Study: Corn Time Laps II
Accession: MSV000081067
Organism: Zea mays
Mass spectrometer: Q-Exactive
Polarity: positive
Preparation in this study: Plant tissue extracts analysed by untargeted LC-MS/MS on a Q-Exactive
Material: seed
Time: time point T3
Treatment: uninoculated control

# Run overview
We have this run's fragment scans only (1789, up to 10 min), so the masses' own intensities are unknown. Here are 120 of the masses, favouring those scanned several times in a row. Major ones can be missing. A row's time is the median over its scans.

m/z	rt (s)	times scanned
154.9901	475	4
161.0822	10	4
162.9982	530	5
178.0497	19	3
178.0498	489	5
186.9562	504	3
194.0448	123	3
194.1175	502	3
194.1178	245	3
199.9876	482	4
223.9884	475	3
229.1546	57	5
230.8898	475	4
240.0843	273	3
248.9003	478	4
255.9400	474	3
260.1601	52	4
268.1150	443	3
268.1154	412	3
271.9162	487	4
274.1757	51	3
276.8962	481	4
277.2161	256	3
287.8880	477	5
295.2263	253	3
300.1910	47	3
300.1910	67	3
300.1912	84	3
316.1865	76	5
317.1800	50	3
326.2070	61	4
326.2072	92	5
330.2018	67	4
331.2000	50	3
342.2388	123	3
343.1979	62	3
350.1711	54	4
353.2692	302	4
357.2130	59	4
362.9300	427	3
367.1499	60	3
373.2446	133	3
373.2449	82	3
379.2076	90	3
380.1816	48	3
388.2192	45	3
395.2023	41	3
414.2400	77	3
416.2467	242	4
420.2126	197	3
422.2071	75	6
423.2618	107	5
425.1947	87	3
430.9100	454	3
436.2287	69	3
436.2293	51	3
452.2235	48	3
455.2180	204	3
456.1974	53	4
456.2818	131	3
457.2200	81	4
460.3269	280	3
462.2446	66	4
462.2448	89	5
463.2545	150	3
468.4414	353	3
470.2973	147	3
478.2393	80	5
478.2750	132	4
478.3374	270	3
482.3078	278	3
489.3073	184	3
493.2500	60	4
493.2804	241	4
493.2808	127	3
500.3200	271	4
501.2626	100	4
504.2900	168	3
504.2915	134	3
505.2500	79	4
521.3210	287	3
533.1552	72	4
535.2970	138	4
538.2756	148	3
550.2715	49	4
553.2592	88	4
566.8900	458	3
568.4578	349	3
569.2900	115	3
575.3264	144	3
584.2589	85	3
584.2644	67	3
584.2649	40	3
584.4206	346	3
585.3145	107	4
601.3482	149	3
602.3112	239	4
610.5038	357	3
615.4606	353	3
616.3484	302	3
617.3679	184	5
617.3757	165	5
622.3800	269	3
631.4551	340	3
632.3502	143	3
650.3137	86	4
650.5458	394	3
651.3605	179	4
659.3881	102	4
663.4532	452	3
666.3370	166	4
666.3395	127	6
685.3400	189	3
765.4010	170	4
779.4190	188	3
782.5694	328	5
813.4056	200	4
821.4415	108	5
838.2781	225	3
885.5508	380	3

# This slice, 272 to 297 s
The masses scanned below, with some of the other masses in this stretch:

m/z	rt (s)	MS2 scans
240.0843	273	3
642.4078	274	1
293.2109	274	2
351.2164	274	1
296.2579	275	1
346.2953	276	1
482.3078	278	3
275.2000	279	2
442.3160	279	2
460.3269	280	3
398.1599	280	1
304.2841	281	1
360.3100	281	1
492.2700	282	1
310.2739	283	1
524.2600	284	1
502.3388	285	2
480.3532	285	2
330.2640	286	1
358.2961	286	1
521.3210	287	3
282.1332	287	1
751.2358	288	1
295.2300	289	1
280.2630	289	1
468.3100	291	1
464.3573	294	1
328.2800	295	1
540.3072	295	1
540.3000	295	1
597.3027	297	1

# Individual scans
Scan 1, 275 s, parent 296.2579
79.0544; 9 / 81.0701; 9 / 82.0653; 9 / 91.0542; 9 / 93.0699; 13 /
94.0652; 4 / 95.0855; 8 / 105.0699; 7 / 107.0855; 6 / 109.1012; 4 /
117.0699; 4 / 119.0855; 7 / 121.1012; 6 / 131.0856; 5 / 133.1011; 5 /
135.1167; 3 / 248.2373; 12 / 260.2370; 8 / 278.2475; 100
Likely formula C18H33NO2 ([M+H]+, ion C18H34NO2+).
Fragment ions: m/z 79.0544 C6H7+ | m/z 81.0701 C6H9+ | m/z 82.0653 C5H8N+ | m/z 91.0542 C7H7+ | m/z 93.0699 C7H9+ | m/z 95.0855 C7H11+ | m/z 105.0699 C8H9+ | m/z 107.0855 C8H11+ | m/z 119.0855 C9H11+ | m/z 121.1012 C9H13+ | m/z 131.0856 C10H11+ | m/z 133.1011 C10H13+ | m/z 248.2373 C17H30N+ (CH4O2 lost) | m/z 260.2370 C18H30N+ (2 H2O lost) | m/z 278.2475 C18H32NO+ (H2O lost)

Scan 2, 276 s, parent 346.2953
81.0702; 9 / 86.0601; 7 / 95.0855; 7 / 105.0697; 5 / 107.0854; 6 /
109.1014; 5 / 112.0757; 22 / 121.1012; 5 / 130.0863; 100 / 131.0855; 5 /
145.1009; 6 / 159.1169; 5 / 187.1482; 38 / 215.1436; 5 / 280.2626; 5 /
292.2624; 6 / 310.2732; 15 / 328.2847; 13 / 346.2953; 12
Composition C19H40NO4+; not identified further.
Fragment ions: m/z 81.0702 C6H9+ | m/z 86.0601 C4H8NO+ | m/z 95.0855 C7H11+ | m/z 105.0697 C8H9+ | m/z 107.0854 C8H11+ | m/z 109.1014 C8H13+ | m/z 112.0757 C6H10NO+ | m/z 121.1012 C9H13+ | m/z 130.0863 C6H12NO2+ | m/z 131.0855 C10H11+ | m/z 145.1009 C11H13+ | m/z 159.1169 C12H15+ | m/z 187.1482 C14H19+ | m/z 280.2626 C18H34NO+ | m/z 292.2624 C19H34NO+ (3 H2O lost) | m/z 310.2732 C19H36NO2+ (2 H2O lost) | m/z 328.2847 C19H38NO3+ (H2O lost) | m/z 346.2953 C19H40NO4+ precursor

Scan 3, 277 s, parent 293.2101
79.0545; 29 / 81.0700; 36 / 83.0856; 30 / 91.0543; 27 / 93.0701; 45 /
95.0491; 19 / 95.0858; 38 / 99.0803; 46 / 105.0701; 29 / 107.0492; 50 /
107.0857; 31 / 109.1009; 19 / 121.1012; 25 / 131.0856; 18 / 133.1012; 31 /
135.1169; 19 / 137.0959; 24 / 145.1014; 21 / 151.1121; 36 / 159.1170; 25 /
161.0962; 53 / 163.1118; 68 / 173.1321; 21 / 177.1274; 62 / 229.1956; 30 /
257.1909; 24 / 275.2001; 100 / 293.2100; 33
Composition C18H29O3+; not identified further.
Fragment ions: m/z 79.0545 C6H7+ | m/z 81.0700 C6H9+ | m/z 83.0856 C6H11+ | m/z 91.0543 C7H7+ | m/z 93.0701 C7H9+ | m/z 95.0491 C6H7O+ | m/z 95.0858 C7H11+ | m/z 99.0803 C6H11O+ | m/z 105.0701 C8H9+ | m/z 107.0492 C7H7O+ | m/z 107.0857 C8H11+ | m/z 109.1009 C8H13+ | m/z 121.1012 C9H13+ | m/z 131.0856 C10H11+ | m/z 133.1012 C10H13+ | m/z 135.1169 C10H15+ | m/z 137.0959 C9H13O+ | m/z 145.1014 C11H13+ | m/z 151.1121 C10H15O+ | m/z 159.1170 C12H15+ | m/z 161.0962 C11H13O+ | m/z 163.1118 C11H15O+ | m/z 173.1321 C13H17+ | m/z 177.1274 C12H17O+ | m/z 229.1956 C17H25+ (CH2O2 + H2O lost) | m/z 257.1909 C18H25O+ (2 H2O lost) | m/z 275.2001 C18H27O2+ (H2O lost) | m/z 293.2100 C18H29O3+ precursor

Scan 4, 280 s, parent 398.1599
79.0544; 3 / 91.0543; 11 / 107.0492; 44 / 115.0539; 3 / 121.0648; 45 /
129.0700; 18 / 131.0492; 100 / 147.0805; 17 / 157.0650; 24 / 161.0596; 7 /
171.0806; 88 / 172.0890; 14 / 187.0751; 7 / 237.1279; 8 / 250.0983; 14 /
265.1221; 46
Ion C22H24NO6+; neutral C22H23NO6, RDBE 12; structure open.
Fragment ions: m/z 91.0543 C7H7+ | m/z 107.0492 C7H7O+ | m/z 121.0648 C8H9O+ | m/z 129.0700 C10H9+ | m/z 131.0492 C9H7O+ | m/z 147.0805 C10H11O+ | m/z 157.0650 C11H9O+ | m/z 161.0596 C10H9O2+ | m/z 171.0806 C12H11O+ | m/z 172.0890 C12H12O+• | m/z 187.0751 C12H11O2+ | m/z 237.1279 C17H17O+ | m/z 250.0983 C17H14O2+• | m/z 265.1221 C18H17O2+

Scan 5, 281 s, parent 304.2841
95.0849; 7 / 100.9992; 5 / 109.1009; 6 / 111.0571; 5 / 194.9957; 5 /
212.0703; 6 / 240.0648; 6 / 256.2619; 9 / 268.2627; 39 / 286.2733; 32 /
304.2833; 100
Likely formula C17H37NO3 ([M+H]+, ion C17H38NO3+).
Fragment ions: m/z 95.0849 C7H11+ | m/z 109.1009 C8H13+ | m/z 268.2627 C17H34NO+ (2 H2O lost) | m/z 286.2733 C17H36NO2+ (H2O lost) | m/z 304.2833 C17H38NO3+ precursor

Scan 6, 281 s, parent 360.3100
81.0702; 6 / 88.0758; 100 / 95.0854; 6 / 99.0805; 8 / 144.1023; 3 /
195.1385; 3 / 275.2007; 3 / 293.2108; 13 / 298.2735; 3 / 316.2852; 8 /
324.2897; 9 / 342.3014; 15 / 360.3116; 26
Best ion formula, uncertain: C20H42NO4+.
Fragment ions: m/z 81.0702 C6H9+ | m/z 88.0758 C4H10NO+ | m/z 95.0854 C7H11+ | m/z 99.0805 C6H11O+ | m/z 316.2852 C18H38NO3+ (C2H4O lost) | m/z 324.2897 C20H38NO2+ (2 H2O lost) | m/z 342.3014 C20H40NO3+ (H2O lost) | m/z 360.3116 C20H42NO4+ precursor

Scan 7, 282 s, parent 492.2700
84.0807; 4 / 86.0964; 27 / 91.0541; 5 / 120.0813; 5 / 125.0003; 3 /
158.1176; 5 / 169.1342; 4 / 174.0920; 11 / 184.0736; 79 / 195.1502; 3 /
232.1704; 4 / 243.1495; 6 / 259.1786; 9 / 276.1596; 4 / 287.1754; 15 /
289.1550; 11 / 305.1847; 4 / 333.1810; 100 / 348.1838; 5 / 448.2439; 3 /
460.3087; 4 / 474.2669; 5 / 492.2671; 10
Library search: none. Candidate ion formulas, none certain: C25H38N3O7+ 0.13. Low-mass fragments fit 158.1176 C8H16NO2+, 120.0813 C8H10N+, 91.0541 C7H7+, 86.0964 C5H12N+.

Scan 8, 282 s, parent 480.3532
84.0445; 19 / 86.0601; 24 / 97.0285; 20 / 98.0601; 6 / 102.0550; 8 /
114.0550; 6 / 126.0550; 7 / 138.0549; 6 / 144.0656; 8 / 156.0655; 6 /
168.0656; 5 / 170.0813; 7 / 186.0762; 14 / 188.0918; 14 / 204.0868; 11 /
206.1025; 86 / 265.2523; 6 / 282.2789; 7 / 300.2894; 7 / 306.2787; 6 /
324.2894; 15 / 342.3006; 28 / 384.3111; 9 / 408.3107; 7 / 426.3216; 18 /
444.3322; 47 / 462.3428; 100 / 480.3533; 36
Likely formula C24H49NO8 ([M+H]+, ion C24H50NO8+).
Fragment ions: m/z 84.0445 C4H6NO+ | m/z 86.0601 C4H8NO+ | m/z 97.0285 C5H5O2+ | m/z 98.0601 C5H8NO+ | m/z 102.0550 C4H8NO2+ | m/z 114.0550 C5H8NO2+ | m/z 126.0550 C6H8NO2+ | m/z 138.0549 C7H8NO2+ | m/z 144.0656 C6H10NO3+ | m/z 156.0655 C7H10NO3+ | m/z 168.0656 C8H10NO3+ | m/z 170.0813 C8H12NO3+ | m/z 186.0762 C8H12NO4+ | m/z 188.0918 C8H14NO4+ | m/z 204.0868 C8H14NO5+ | m/z 206.1025 C8H16NO5+ | m/z 282.2789 C18H36NO+ | m/z 300.2894 C18H38NO2+ | m/z 342.3006 C20H40NO3+ | m/z 384.3111 C22H42NO4+ | m/z 408.3107 C24H42NO4+ | m/z 426.3216 C24H44NO5+ (3 H2O lost) | m/z 444.3322 C24H46NO6+ (2 H2O lost) | m/z 462.3428 C24H48NO7+ (H2O lost) | m/z 480.3533 C24H50NO8+ precursor

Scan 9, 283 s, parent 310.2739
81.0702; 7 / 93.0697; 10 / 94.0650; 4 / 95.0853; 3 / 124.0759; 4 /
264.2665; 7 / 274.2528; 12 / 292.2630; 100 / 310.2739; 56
Composition C19H36NO2+; not identified further.
Fragment ions: m/z 81.0702 C6H9+ | m/z 93.0697 C7H9+ | m/z 274.2528 C19H32N+ (2 H2O lost) | m/z 292.2630 C19H34NO+ (H2O lost) | m/z 310.2739 C19H36NO2+ precursor

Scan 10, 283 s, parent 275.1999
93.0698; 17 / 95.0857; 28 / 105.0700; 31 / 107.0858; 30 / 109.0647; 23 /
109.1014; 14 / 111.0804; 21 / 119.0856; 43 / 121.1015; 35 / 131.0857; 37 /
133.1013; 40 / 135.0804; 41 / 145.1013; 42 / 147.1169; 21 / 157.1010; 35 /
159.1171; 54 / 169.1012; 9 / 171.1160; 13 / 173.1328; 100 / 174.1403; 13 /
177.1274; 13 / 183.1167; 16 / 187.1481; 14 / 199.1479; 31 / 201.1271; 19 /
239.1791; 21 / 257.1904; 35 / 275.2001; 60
Composition C18H27O2+; not identified further. Likely class: Prenol lipids.
Fragment ions: m/z 93.0698 C7H9+ | m/z 95.0857 C7H11+ | m/z 105.0700 C8H9+ | m/z 107.0858 C8H11+ | m/z 109.0647 C7H9O+ | m/z 109.1014 C8H13+ | m/z 111.0804 C7H11O+ | m/z 119.0856 C9H11+ | m/z 121.1015 C9H13+ | m/z 131.0857 C10H11+ | m/z 133.1013 C10H13+ | m/z 135.0804 C9H11O+ | m/z 145.1013 C11H13+ | m/z 147.1169 C11H15+ | m/z 157.1010 C12H13+ | m/z 159.1171 C12H15+ | m/z 171.1160 C13H15+ | m/z 173.1328 C13H17+ | m/z 174.1403 C13H18+• | m/z 177.1274 C12H17O+ (C6H10O lost) | m/z 187.1481 C14H19+ (C4H8O2 lost) | m/z 199.1479 C15H19+ (C3H8O2 lost) | m/z 201.1271 C14H17O+ (C4H10O lost) | m/z 239.1791 C18H23+ (2 H2O lost) | m/z 257.1904 C18H25O+ (H2O lost) | m/z 275.2001 C18H27O2+ precursor

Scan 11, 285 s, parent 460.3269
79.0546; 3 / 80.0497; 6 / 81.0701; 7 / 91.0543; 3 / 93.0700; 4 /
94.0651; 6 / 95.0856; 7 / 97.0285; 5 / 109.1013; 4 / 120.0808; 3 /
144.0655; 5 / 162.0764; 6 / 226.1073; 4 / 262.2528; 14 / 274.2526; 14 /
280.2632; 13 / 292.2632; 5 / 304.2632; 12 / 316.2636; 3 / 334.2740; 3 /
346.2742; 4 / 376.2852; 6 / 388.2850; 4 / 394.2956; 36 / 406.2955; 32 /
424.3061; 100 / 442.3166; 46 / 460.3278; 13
Likely formula C24H45NO7 ([M+H]+, ion C24H46NO7+).
Fragment ions: m/z 80.0497 C5H6N+ | m/z 81.0701 C6H9+ | m/z 93.0700 C7H9+ | m/z 94.0651 C6H8N+ | m/z 95.0856 C7H11+ | m/z 97.0285 C5H5O2+ | m/z 109.1013 C8H13+ | m/z 144.0655 C6H10NO3+ | m/z 162.0764 C6H12NO4+ | m/z 226.1073 C11H16NO4+ | m/z 262.2528 C18H32N+ | m/z 280.2632 C18H34NO+ | m/z 292.2632 C19H34NO+ | m/z 376.2852 C23H38NO3+ | m/z 394.2956 C23H40NO4+ | m/z 406.2955 C24H40NO4+ (3 H2O lost) | m/z 424.3061 C24H42NO5+ (2 H2O lost) | m/z 442.3166 C24H44NO6+ (H2O lost) | m/z 460.3278 C24H46NO7+ precursor

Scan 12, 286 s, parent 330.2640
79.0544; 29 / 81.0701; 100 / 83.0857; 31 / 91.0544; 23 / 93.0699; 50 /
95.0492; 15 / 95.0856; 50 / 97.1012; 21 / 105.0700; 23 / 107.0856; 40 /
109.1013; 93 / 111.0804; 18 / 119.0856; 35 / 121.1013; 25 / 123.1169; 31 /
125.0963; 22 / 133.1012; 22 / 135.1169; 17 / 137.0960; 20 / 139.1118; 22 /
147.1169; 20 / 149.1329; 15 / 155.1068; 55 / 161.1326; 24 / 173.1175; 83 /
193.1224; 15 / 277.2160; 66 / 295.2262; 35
Composition C18H36NO4+; not identified further.
Fragment ions: m/z 79.0544 C6H7+ | m/z 81.0701 C6H9+ | m/z 83.0857 C6H11+ | m/z 91.0544 C7H7+ | m/z 93.0699 C7H9+ | m/z 95.0492 C6H7O+ | m/z 95.0856 C7H11+ | m/z 97.1012 C7H13+ | m/z 105.0700 C8H9+ | m/z 107.0856 C8H11+ | m/z 109.1013 C8H13+ | m/z 111.0804 C7H11O+ | m/z 119.0856 C9H11+ | m/z 121.1013 C9H13+ | m/z 123.1169 C9H15+ | m/z 125.0963 C8H13O+ | m/z 133.1012 C10H13+ | m/z 135.1169 C10H15+ | m/z 137.0960 C9H13O+ | m/z 139.1118 C9H15O+ | m/z 147.1169 C11H15+ | m/z 149.1329 C11H17+ | m/z 155.1068 C9H15O2+ | m/z 161.1326 C12H17+ | m/z 173.1175 C9H17O3+ | m/z 277.2160 C18H29O2+ (2 H2O + NH3 lost) | m/z 295.2262 C18H31O3+ (H2O + NH3 lost)

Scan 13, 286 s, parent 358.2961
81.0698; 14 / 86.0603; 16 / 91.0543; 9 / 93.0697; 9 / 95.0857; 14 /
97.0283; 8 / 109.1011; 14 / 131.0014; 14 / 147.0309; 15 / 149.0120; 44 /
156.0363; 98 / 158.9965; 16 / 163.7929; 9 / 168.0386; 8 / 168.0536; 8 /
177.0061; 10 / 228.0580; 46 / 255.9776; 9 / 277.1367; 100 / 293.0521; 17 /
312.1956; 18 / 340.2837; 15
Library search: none. Formula: undetermined. Low-mass fragments fit 109.1011 C8H13+, 95.0857 C7H11+, 93.0697 C7H9+, 91.0543 C7H7+, 86.0603 C4H8NO+, 81.0698 C6H9+.

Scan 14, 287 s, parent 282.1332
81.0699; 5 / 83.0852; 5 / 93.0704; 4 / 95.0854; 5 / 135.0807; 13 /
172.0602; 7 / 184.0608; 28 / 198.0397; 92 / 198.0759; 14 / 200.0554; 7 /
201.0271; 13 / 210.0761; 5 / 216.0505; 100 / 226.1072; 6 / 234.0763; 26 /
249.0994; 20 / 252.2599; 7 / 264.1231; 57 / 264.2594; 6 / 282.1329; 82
Composition C14H20NO5+; not identified further.
Fragment ions: m/z 81.0699 C6H9+ | m/z 83.0852 C6H11+ | m/z 93.0704 C7H9+ | m/z 95.0854 C7H11+ | m/z 135.0807 C9H11O+ | m/z 172.0602 C7H10NO4+ | m/z 184.0608 C8H10NO4+ (C6H10O lost) | m/z 198.0397 C8H8NO5+ (C6H12 lost) | m/z 198.0759 C9H12NO4+ (C5H8O lost) | m/z 200.0554 C8H10NO5+ (C6H10 lost) | m/z 210.0761 C10H12NO4+ (C4H8O lost) | m/z 226.1072 C11H16NO4+ (C3H4O lost) | m/z 234.0763 C12H12NO4+ | m/z 249.0994 C13H15NO4+• | m/z 264.1231 C14H18NO4+ (H2O lost) | m/z 282.1329 C14H20NO5+ precursor

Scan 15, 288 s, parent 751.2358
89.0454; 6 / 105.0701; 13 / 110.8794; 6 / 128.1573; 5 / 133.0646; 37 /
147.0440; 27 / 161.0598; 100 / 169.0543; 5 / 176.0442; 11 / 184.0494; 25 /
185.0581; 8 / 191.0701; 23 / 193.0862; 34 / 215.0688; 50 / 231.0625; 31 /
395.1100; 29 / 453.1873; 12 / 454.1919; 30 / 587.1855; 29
Likely formula C40H40O13 ([M+Na]+, ion C40H40NaO13+).
Fragment ions: m/z 105.0701 C8H9+ | m/z 133.0646 C9H9O+ | m/z 147.0440 C9H7O2+ | m/z 161.0598 C10H9O2+ | m/z 176.0442 C8H9NaO3+• | m/z 184.0494 C10H9NaO2+• | m/z 185.0581 C10H10NaO2+ | m/z 191.0701 C11H11O3+ | m/z 193.0862 C11H13O3+ | m/z 215.0688 C11H12NaO3+ | m/z 231.0625 C11H12NaO4+ | m/z 395.1100 C20H20NaO7+

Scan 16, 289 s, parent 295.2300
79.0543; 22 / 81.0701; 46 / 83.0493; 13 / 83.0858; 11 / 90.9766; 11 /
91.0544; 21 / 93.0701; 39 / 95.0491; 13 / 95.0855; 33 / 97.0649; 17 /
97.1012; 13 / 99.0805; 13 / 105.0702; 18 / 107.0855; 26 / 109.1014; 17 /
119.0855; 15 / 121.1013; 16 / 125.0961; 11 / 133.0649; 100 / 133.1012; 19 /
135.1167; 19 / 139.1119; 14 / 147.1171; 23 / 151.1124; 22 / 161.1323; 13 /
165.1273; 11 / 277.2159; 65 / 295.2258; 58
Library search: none. Formula: undetermined. Low-mass fragments fit 95.0855 C7H11+, 95.0491 C6H7O+, 93.0701 C7H9+, 91.0544 C7H7+, 83.0858 C6H11+, 83.0493 C5H7O+, 81.0701 C6H9+, 79.0543 C6H7+.

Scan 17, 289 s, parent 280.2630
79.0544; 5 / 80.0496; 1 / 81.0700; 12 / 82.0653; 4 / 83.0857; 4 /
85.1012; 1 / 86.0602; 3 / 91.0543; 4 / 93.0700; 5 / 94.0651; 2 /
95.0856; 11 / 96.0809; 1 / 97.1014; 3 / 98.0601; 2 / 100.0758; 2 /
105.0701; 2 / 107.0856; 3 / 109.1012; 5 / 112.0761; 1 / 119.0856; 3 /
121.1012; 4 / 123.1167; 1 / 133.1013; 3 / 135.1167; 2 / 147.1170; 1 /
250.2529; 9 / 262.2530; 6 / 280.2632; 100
Composition C18H34NO+; not identified further.
Fragment ions: m/z 79.0544 C6H7+ | m/z 80.0496 C5H6N+ | m/z 81.0700 C6H9+ | m/z 82.0653 C5H8N+ | m/z 83.0857 C6H11+ | m/z 85.1012 C6H13+ | m/z 86.0602 C4H8NO+ | m/z 91.0543 C7H7+ | m/z 93.0700 C7H9+ | m/z 94.0651 C6H8N+ | m/z 95.0856 C7H11+ | m/z 96.0809 C6H10N+ | m/z 97.1014 C7H13+ | m/z 98.0601 C5H8NO+ | m/z 100.0758 C5H10NO+ | m/z 105.0701 C8H9+ | m/z 107.0856 C8H11+ | m/z 109.1012 C8H13+ | m/z 112.0761 C6H10NO+ | m/z 119.0856 C9H11+ | m/z 121.1012 C9H13+ | m/z 123.1167 C9H15+ | m/z 133.1013 C10H13+ | m/z 135.1167 C10H15+ | m/z 147.1170 C11H15+ | m/z 250.2529 C17H32N+ (CH2O lost) | m/z 262.2530 C18H32N+ (H2O lost) | m/z 280.2632 C18H34NO+ precursor

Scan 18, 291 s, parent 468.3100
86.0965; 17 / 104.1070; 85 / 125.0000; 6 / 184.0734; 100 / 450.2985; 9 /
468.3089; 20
Level 3: LPC 14:0 | C22H46NO7P | [M+H]+. Branching and the place of the chain on the backbone are not determined.
Fragment ions: m/z 86.0965 C5H12N+ | m/z 104.1070 C5H14NO+ | m/z 125.0000 C2H6O4P+ | m/z 184.0734 C5H15NO4P+ | m/z 450.2985 C22H45NO6P+ (H2O lost) | m/z 468.3089 C22H47NO7P+ precursor

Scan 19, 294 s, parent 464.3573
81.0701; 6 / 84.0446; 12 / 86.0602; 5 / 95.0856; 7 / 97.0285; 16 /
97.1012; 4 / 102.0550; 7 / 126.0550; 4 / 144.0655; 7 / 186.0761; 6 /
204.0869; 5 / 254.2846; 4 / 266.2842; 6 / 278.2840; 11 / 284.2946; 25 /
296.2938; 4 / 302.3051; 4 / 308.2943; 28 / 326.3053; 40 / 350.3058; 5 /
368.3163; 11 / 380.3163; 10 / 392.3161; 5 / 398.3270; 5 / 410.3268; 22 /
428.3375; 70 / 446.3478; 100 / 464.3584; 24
Likely formula C24H49NO7 ([M+H]+, ion C24H50NO7+).
Fragment ions: m/z 81.0701 C6H9+ | m/z 84.0446 C4H6NO+ | m/z 86.0602 C4H8NO+ | m/z 95.0856 C7H11+ | m/z 97.0285 C5H5O2+ | m/z 102.0550 C4H8NO2+ | m/z 144.0655 C6H10NO3+ | m/z 186.0761 C8H12NO4+ | m/z 204.0869 C8H14NO5+ | m/z 254.2846 C17H36N+ | m/z 266.2842 C18H36N+ | m/z 284.2946 C18H38NO+ | m/z 296.2938 C19H38NO+ | m/z 326.3053 C20H40NO2+ | m/z 350.3058 C22H40NO2+ | m/z 368.3163 C22H42NO3+ | m/z 380.3163 C23H42NO3+ | m/z 392.3161 C24H42NO3+ | m/z 398.3270 C23H44NO4+ | m/z 410.3268 C24H44NO4+ (3 H2O lost) | m/z 428.3375 C24H46NO5+ (2 H2O lost) | m/z 446.3478 C24H48NO6+ (H2O lost) | m/z 464.3584 C24H50NO7+ precursor

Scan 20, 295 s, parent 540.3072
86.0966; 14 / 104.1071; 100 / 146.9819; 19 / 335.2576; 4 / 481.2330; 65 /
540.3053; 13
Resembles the [M+Na]+ spectrum of LPC 18:1 (m/z 544.3374); the precursor differs by -H4. Formula C26H48NO7P, [M+Na]+. Probably four fewer hydrogens (two more double bonds or rings); the site is not known.
Fragment ions: m/z 86.0966 C5H12N+ | m/z 104.1071 C5H14NO+ | m/z 146.9819 C2H5NaO4P+ | m/z 335.2576 C21H35O3+ | m/z 481.2330 C23H39NaO7P+ (C3H9N lost) | m/z 540.3053 C26H48NNaO7P+ precursor

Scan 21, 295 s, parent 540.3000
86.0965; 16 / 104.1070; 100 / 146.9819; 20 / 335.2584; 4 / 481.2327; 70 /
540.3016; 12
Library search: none. Formula: undetermined. Low-mass fragments fit 104.1070 C5H14NO+, 86.0965 C5H12N+.

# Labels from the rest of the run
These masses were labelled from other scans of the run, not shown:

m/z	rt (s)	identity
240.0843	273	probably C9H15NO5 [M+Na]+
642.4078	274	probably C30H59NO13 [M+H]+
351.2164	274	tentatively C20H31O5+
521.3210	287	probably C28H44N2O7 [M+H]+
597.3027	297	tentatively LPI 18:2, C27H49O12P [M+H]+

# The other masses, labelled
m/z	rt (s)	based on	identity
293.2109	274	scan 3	C18H29O3+
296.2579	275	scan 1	probably C18H33NO2 [M+H]+
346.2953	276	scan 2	C19H40NO4+
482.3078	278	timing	probably [M+Na]+ of the molecule that gives 460.3269 (C24H45NO7)
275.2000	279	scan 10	C18H27O2+
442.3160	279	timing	probably [M+H-H2O]+ of the molecule that gives 460.3269 (C24H45NO7)
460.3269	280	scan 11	probably C24H45NO7 [M+H]+
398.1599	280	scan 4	C22H24NO6+
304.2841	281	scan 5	probably C17H37NO3 [M+H]+
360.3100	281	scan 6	tentatively C20H42NO4+
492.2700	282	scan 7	unlabelled
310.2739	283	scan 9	C19H36NO2+
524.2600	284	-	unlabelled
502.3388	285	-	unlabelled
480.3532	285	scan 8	probably C24H49NO8 [M+H]+
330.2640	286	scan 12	C18H36NO4+
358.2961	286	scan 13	unlabelled
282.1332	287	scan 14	C14H20NO5+
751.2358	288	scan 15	probably C40H40O13 [M+Na]+
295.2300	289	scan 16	unlabelled
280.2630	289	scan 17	C18H34NO+
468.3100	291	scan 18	LPC 14:0, C22H46NO7P [M+H]+
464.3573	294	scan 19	probably C24H49NO7 [M+H]+
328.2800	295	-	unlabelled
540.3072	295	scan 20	probably C26H48NO7P [M+Na]+
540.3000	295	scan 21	unlabelled

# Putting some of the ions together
- At 280 s, 3 masses probably come from one molecule, C24H45NO7: 460.3269 [M+H]+, 482.3078 [M+Na]+ and 442.3160 [M+H-H2O]+.